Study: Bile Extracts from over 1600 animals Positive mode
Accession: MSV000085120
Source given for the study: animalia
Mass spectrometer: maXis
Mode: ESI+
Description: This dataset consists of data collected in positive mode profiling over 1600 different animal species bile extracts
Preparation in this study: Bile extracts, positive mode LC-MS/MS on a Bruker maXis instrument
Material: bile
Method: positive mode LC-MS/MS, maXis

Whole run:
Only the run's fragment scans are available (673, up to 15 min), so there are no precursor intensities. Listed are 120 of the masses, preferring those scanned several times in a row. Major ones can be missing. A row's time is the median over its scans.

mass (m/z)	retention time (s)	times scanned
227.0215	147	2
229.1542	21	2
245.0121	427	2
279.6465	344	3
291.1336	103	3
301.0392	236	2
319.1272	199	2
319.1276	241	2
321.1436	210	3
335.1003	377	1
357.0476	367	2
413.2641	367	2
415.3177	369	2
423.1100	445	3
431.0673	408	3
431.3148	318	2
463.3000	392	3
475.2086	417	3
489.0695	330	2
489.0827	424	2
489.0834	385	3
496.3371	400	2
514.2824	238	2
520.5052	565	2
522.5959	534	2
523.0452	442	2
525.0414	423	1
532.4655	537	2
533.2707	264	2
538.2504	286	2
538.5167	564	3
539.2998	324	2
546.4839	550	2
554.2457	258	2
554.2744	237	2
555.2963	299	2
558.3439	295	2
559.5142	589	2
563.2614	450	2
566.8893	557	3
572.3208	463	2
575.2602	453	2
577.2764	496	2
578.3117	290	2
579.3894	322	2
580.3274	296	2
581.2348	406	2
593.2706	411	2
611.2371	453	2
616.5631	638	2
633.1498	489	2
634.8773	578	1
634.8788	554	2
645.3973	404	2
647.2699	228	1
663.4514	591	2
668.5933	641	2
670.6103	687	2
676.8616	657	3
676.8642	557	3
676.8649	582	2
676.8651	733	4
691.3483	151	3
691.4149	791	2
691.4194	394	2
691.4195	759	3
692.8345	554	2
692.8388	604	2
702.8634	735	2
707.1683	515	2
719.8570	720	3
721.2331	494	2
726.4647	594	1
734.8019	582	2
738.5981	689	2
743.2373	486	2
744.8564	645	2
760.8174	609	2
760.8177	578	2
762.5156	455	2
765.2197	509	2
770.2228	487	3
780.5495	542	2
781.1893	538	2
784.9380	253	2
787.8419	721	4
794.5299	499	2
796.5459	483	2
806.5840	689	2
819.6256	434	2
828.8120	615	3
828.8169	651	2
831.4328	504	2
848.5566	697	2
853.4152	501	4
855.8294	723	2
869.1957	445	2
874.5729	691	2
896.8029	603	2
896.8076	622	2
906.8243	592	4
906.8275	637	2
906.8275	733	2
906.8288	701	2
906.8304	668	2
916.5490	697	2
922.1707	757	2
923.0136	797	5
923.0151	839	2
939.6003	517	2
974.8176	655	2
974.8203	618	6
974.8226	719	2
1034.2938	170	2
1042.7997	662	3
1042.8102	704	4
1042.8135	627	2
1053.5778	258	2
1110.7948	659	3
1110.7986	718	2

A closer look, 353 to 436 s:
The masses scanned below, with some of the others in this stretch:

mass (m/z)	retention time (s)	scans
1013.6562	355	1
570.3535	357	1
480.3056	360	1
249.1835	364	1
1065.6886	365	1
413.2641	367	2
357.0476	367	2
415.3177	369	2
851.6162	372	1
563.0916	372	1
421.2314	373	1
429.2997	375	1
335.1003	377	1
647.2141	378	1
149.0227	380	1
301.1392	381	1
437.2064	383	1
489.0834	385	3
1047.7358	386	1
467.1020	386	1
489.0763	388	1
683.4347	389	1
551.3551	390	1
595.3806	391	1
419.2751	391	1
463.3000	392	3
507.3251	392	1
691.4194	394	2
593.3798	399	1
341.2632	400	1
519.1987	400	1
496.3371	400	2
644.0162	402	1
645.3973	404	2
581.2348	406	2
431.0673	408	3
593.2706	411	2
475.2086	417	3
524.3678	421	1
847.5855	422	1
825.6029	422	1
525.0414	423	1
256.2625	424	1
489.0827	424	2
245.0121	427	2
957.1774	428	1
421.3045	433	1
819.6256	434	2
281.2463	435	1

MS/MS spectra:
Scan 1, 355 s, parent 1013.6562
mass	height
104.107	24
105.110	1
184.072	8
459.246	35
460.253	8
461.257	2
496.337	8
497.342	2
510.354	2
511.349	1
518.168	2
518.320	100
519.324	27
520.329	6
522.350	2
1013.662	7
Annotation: Composition C48H100N2NaO14P2+; not identified further. Likely class: Glycerophospholipids.
Peaks: m/z 1013.662 precursor; m/z 104.107 C5H14NO+

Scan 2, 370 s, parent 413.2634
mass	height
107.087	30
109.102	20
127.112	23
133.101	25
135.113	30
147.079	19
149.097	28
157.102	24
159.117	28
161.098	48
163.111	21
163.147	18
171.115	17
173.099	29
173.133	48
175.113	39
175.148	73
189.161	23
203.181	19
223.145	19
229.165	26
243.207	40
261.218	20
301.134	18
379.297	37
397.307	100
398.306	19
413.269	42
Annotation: Ion formula probably C24H38NaO4+. This scan alone may not settle the call.
Structure candidates for C24H38O4 [M+Na]+, most likely first: Diisooctyl phthalate, CC(C)CCCCCOC(=O)c1ccccc1C(=O)OCCCCCC(C)C 17%; Dioctyl Phthalate, CCCCCCCCOC(=O)c1ccccc1C(=O)OCCCCCCCC 7%; other 76%
Peaks: m/z 413.269 precursor; m/z 261.218 C16H30NaO+ (C8H8O3 lost); m/z 175.148 C13H19+; m/z 175.113 C12H15O+; m/z 173.133 C13H17+; m/z 163.147 C12H19+; m/z 163.111 C11H15O+; m/z 159.117 C12H15+; m/z 157.102 C12H13+; m/z 149.097 C10H13O+; m/z 133.101 C10H13+; m/z 127.112 C8H15O+; m/z 109.102 C8H13+; m/z 107.087 C8H11+

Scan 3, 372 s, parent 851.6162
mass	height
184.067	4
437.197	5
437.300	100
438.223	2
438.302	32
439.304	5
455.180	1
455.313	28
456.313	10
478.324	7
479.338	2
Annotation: Ion formula probably C54H84NaO6+.
Peaks: m/z 437.300 C27H42NaO3+; m/z 437.197 C26H29O6+

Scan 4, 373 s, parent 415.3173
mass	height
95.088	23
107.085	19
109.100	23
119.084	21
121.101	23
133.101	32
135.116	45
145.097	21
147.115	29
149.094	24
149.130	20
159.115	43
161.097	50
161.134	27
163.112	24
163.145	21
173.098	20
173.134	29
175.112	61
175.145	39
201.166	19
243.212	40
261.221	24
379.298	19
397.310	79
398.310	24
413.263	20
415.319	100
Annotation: Composition C27H43O3+; not identified further.
Peaks: m/z 415.319 precursor; m/z 397.310 C27H41O2+ (H2O lost); m/z 379.298 C27H39O+ (2 H2O lost); m/z 261.221 C18H29O+ (C9H14O2 lost); m/z 243.212 C18H27+ (C9H16O3 lost); m/z 175.112 C12H15O+; m/z 163.112 C11H15O+; m/z 161.097 C11H13O+; m/z 159.115 C12H15+; m/z 147.115 C11H15+; m/z 135.116 C10H15+; m/z 133.101 C10H13+; m/z 121.101 C9H13+; m/z 109.100 C8H13+; m/z 107.085 C8H11+

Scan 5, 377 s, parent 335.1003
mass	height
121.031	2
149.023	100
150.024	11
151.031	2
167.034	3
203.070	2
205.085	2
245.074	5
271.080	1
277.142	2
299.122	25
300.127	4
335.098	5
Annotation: Ion C16H21ClNaO4+, likely [M+Na]+ of C16H21ClO4; structure open. Likely class: Benzene and substituted derivatives.
Structure candidates for C16H21ClO4 [M+Na]+, most likely first: 1-O-butyl 2-O-(1-chlorobutyl) benzene-1,2-dicarboxylate, CCCCOC(=O)c1ccccc1C(=O)OC(Cl)CCC 7%; 1-O-butyl 2-O-(4-chlorobutyl) benzene-1,2-dicarboxylate, CCCCOC(=O)c1ccccc1C(=O)OCCCCCl 6%; other 87%
Peaks: m/z 335.098 precursor; m/z 299.122 C16H20NaO4+ (HCl lost); m/z 245.074 C15H14ClO+; m/z 149.023 C8H5O3+ (C8H16ClNaO lost)

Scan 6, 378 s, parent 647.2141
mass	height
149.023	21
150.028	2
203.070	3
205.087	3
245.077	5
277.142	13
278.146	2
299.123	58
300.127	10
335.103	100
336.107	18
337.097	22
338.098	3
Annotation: Appears at about the same time as scan 5, and together they fit one molecule, C16H21ClO4, as [M+Na]+ there and [2M+Na]+ here. That would make the ion C32H42Cl2NaO8+.
Peaks: m/z 149.023 C8H5O3+

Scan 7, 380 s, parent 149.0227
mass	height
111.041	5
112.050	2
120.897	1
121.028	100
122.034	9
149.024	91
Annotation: Composition C8H5O3+; not identified further.
Peaks: m/z 149.024 precursor; m/z 121.028 C7H5O2+ (CO lost)

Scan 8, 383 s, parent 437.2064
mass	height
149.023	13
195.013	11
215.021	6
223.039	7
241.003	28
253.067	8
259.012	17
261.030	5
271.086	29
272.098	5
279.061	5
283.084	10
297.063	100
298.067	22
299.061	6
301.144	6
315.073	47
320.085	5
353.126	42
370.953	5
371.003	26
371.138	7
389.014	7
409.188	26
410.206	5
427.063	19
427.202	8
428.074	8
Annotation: Ion formula probably C18H39KO7P+. This ion alone may not settle the call. Much of the strong signal is not assigned to this ion.

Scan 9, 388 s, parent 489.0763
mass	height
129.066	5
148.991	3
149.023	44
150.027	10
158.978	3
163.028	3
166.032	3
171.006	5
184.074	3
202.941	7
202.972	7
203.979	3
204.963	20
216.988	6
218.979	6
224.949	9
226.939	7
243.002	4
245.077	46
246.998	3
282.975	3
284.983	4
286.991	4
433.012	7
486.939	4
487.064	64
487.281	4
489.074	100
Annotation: Losses from the precursor: C4H8 to 433.012. Candidate ion formulas, none certain: C13H23N4O12P2+, score 0.18. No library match.

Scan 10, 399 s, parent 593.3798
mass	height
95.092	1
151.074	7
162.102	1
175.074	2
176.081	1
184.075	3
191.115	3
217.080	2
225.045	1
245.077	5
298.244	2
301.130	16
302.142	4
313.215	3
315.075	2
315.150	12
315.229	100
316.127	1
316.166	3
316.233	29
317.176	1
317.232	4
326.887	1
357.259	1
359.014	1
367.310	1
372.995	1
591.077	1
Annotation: Ion formula probably C34H55O8+. The selected precursor is its M+2 isotope peak.

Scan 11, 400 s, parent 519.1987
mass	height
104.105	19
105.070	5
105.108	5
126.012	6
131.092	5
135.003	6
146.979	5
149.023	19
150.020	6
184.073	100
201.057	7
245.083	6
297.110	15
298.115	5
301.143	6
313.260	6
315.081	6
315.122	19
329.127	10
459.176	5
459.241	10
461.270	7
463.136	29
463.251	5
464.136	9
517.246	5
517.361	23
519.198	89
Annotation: Losses from the precursor: C4H8 to 463.136. Small ions: 105.070 C8H9+. No formula scored well. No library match.

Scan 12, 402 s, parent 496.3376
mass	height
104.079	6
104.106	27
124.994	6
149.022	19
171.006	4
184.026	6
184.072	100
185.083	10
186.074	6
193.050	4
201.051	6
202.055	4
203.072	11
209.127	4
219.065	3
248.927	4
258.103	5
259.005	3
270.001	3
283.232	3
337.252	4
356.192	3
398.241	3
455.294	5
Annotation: Level 3: LPC 16:0 | C24H50NO7P | [M+H]+.
Peaks: m/z 201.051 C5H14O6P+; m/z 193.050 C10H9O4+; m/z 184.072 C5H15NO4P+; m/z 149.022 C8H5O3+; m/z 104.106 C5H14NO+

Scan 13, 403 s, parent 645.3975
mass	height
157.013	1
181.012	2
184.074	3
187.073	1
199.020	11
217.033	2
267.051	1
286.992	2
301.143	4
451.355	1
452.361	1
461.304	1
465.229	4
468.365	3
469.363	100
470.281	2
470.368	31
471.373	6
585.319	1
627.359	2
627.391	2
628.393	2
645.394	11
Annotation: Ion C35H58NaO9+, likely [M+Na]+ of C35H58O9; structure open.
Peaks: m/z 645.394 precursor; m/z 469.363 C29H50NaO3+ (C6H8O6 lost); m/z 199.020 C6H8NaO6+

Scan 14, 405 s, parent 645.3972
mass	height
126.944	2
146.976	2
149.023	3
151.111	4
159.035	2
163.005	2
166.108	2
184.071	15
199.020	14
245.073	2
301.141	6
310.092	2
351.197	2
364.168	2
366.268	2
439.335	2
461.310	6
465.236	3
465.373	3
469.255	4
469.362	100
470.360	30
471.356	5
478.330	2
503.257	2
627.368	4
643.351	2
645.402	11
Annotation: Ion C35H58NaO9+, likely [M+Na]+ of C35H58O9; structure open.
Peaks: m/z 645.402 precursor; m/z 469.362 C29H50NaO3+ (C6H8O6 lost); m/z 199.020 C6H8NaO6+

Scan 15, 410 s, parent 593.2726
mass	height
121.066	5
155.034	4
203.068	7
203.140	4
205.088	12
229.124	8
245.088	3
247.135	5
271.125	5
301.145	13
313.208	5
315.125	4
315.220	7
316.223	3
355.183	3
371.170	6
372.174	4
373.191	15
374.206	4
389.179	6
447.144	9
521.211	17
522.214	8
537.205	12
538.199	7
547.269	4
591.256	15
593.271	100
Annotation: Losses from the precursor: CH2O2 to 547.269. No formula scored well. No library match.

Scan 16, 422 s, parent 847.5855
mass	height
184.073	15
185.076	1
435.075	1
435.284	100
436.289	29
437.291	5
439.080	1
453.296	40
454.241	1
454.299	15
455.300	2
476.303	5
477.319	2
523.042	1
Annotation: Composition C54H80NaO6+; not identified further.

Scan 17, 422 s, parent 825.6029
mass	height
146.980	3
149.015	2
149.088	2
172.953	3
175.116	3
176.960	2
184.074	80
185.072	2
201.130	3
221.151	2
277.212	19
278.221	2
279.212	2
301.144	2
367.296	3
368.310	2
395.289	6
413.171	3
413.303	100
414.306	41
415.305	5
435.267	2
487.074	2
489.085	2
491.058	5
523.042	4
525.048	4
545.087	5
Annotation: Ion formula probably C46H86N2O8P+. Likely class: Glycerophospholipids. This ion alone may not settle the call.
Peaks: m/z 277.212 C13H29N2O4+

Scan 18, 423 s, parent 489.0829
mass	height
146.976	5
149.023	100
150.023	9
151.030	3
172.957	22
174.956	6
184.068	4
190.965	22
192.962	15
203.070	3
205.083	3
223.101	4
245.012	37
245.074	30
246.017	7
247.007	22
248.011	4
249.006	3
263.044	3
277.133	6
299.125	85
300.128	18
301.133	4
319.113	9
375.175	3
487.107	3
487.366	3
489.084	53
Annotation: Ion C23H24Cl2NaO6+, likely [M+Na]+ of C23H24Cl2O6; structure open. Likely class: Benzene and substituted derivatives.
Peaks: m/z 489.084 precursor; m/z 319.113 C15H20NaO6+ (C8H4Cl2 lost); m/z 247.007 C14H9Cl2+; m/z 245.074 C15H14ClO+; m/z 149.023 C8H5O3+; m/z 146.976 C6H5Cl2+

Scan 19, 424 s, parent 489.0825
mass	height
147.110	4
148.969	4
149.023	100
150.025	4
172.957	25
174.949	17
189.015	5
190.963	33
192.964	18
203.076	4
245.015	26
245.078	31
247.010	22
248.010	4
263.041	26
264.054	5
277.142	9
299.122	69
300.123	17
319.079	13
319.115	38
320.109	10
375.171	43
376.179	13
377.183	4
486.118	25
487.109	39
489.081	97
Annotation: Ion C23H24Cl2NaO6+, likely [M+Na]+ of C23H24Cl2O6; structure open.
Peaks: m/z 489.081 precursor; m/z 299.122 C16H20NaO4+ (C7H4Cl2O2 lost); m/z 263.041 C15H13Cl2+; m/z 190.963 C5H6Cl2NaO2+; m/z 149.023 C8H5O3+

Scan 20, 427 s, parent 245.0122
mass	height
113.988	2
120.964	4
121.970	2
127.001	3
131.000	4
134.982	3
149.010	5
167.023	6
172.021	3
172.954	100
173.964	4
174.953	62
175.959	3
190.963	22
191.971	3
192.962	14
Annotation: Ion formula probably C11H11Cl2O2+.
Peaks: m/z 172.954 C7H3Cl2O+ (C4H8O lost)

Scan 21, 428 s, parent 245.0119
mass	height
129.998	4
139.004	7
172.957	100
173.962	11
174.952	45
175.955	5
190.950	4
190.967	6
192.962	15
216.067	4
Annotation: Ion formula probably C11H11Cl2O2+.
Peaks: m/z 190.967 C7H5Cl2O2+ (C4H6 lost); m/z 172.957 C7H3Cl2O+ (C4H8O lost)

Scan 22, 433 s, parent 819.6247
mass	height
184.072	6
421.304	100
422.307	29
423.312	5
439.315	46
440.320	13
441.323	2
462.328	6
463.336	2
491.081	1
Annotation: Ion formula probably C54H84NaO4+.
Peaks: m/z 439.315 C27H44NaO3+; m/z 421.304 C27H42NaO2+

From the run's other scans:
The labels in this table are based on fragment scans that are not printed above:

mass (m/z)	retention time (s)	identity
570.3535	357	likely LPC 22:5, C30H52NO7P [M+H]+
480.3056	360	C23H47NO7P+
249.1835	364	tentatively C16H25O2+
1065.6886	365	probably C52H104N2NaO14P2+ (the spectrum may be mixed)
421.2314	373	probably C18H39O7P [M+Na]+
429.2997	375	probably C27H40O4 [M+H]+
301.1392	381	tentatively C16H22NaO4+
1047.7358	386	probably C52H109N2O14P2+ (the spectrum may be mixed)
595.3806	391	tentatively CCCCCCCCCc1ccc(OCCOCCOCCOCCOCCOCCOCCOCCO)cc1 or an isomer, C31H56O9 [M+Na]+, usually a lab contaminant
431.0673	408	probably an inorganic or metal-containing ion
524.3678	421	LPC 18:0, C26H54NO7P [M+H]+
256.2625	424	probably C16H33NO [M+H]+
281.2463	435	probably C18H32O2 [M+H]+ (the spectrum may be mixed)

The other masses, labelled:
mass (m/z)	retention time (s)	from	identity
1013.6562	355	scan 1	C48H100N2NaO14P2+
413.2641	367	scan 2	tentatively C24H38NaO4+
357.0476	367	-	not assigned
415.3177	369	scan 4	C27H43O3+
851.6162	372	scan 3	tentatively C54H84NaO6+
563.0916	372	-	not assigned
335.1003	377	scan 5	probably C16H21ClO4 [M+Na]+
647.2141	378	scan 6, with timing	probably [2M+Na]+ of the molecule that gives 335.1003 (C16H21ClO4)
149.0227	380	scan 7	C8H5O3+
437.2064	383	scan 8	tentatively C18H39KO7P+ (the spectrum may be mixed)
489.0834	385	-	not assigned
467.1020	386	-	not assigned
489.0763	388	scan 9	not assigned
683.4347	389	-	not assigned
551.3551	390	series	probably a PEG-type polymer or detergent, one of a series with steps of C2H4O
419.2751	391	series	probably a PEG-type polymer or detergent, one of a series with steps of C2H4O
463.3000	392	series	probably a PEG-type polymer or detergent, one of a series with steps of C2H4O
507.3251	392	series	probably a PEG-type polymer or detergent, one of a series with steps of C2H4O
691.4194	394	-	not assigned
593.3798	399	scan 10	perhaps an isotope peak of C34H55O8+
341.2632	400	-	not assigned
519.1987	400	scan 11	not assigned
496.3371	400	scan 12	LPC 16:0, C24H50NO7P [M+H]+
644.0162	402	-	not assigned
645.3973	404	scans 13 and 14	probably C35H58O9 [M+Na]+
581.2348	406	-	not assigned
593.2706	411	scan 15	not assigned
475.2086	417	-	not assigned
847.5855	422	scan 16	C54H80NaO6+
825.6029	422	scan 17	tentatively C46H86N2O8P+
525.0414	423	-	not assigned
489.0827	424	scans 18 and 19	probably C23H24Cl2O6 [M+Na]+
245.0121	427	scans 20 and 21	tentatively C11H11Cl2O2+
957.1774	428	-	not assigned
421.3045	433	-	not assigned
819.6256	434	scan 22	tentatively C54H84NaO4+

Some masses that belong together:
- At 377 s, 2 masses probably come from one molecule, C16H21ClO4: 335.1003 [M+Na]+ and 647.2141 [2M+Na]+.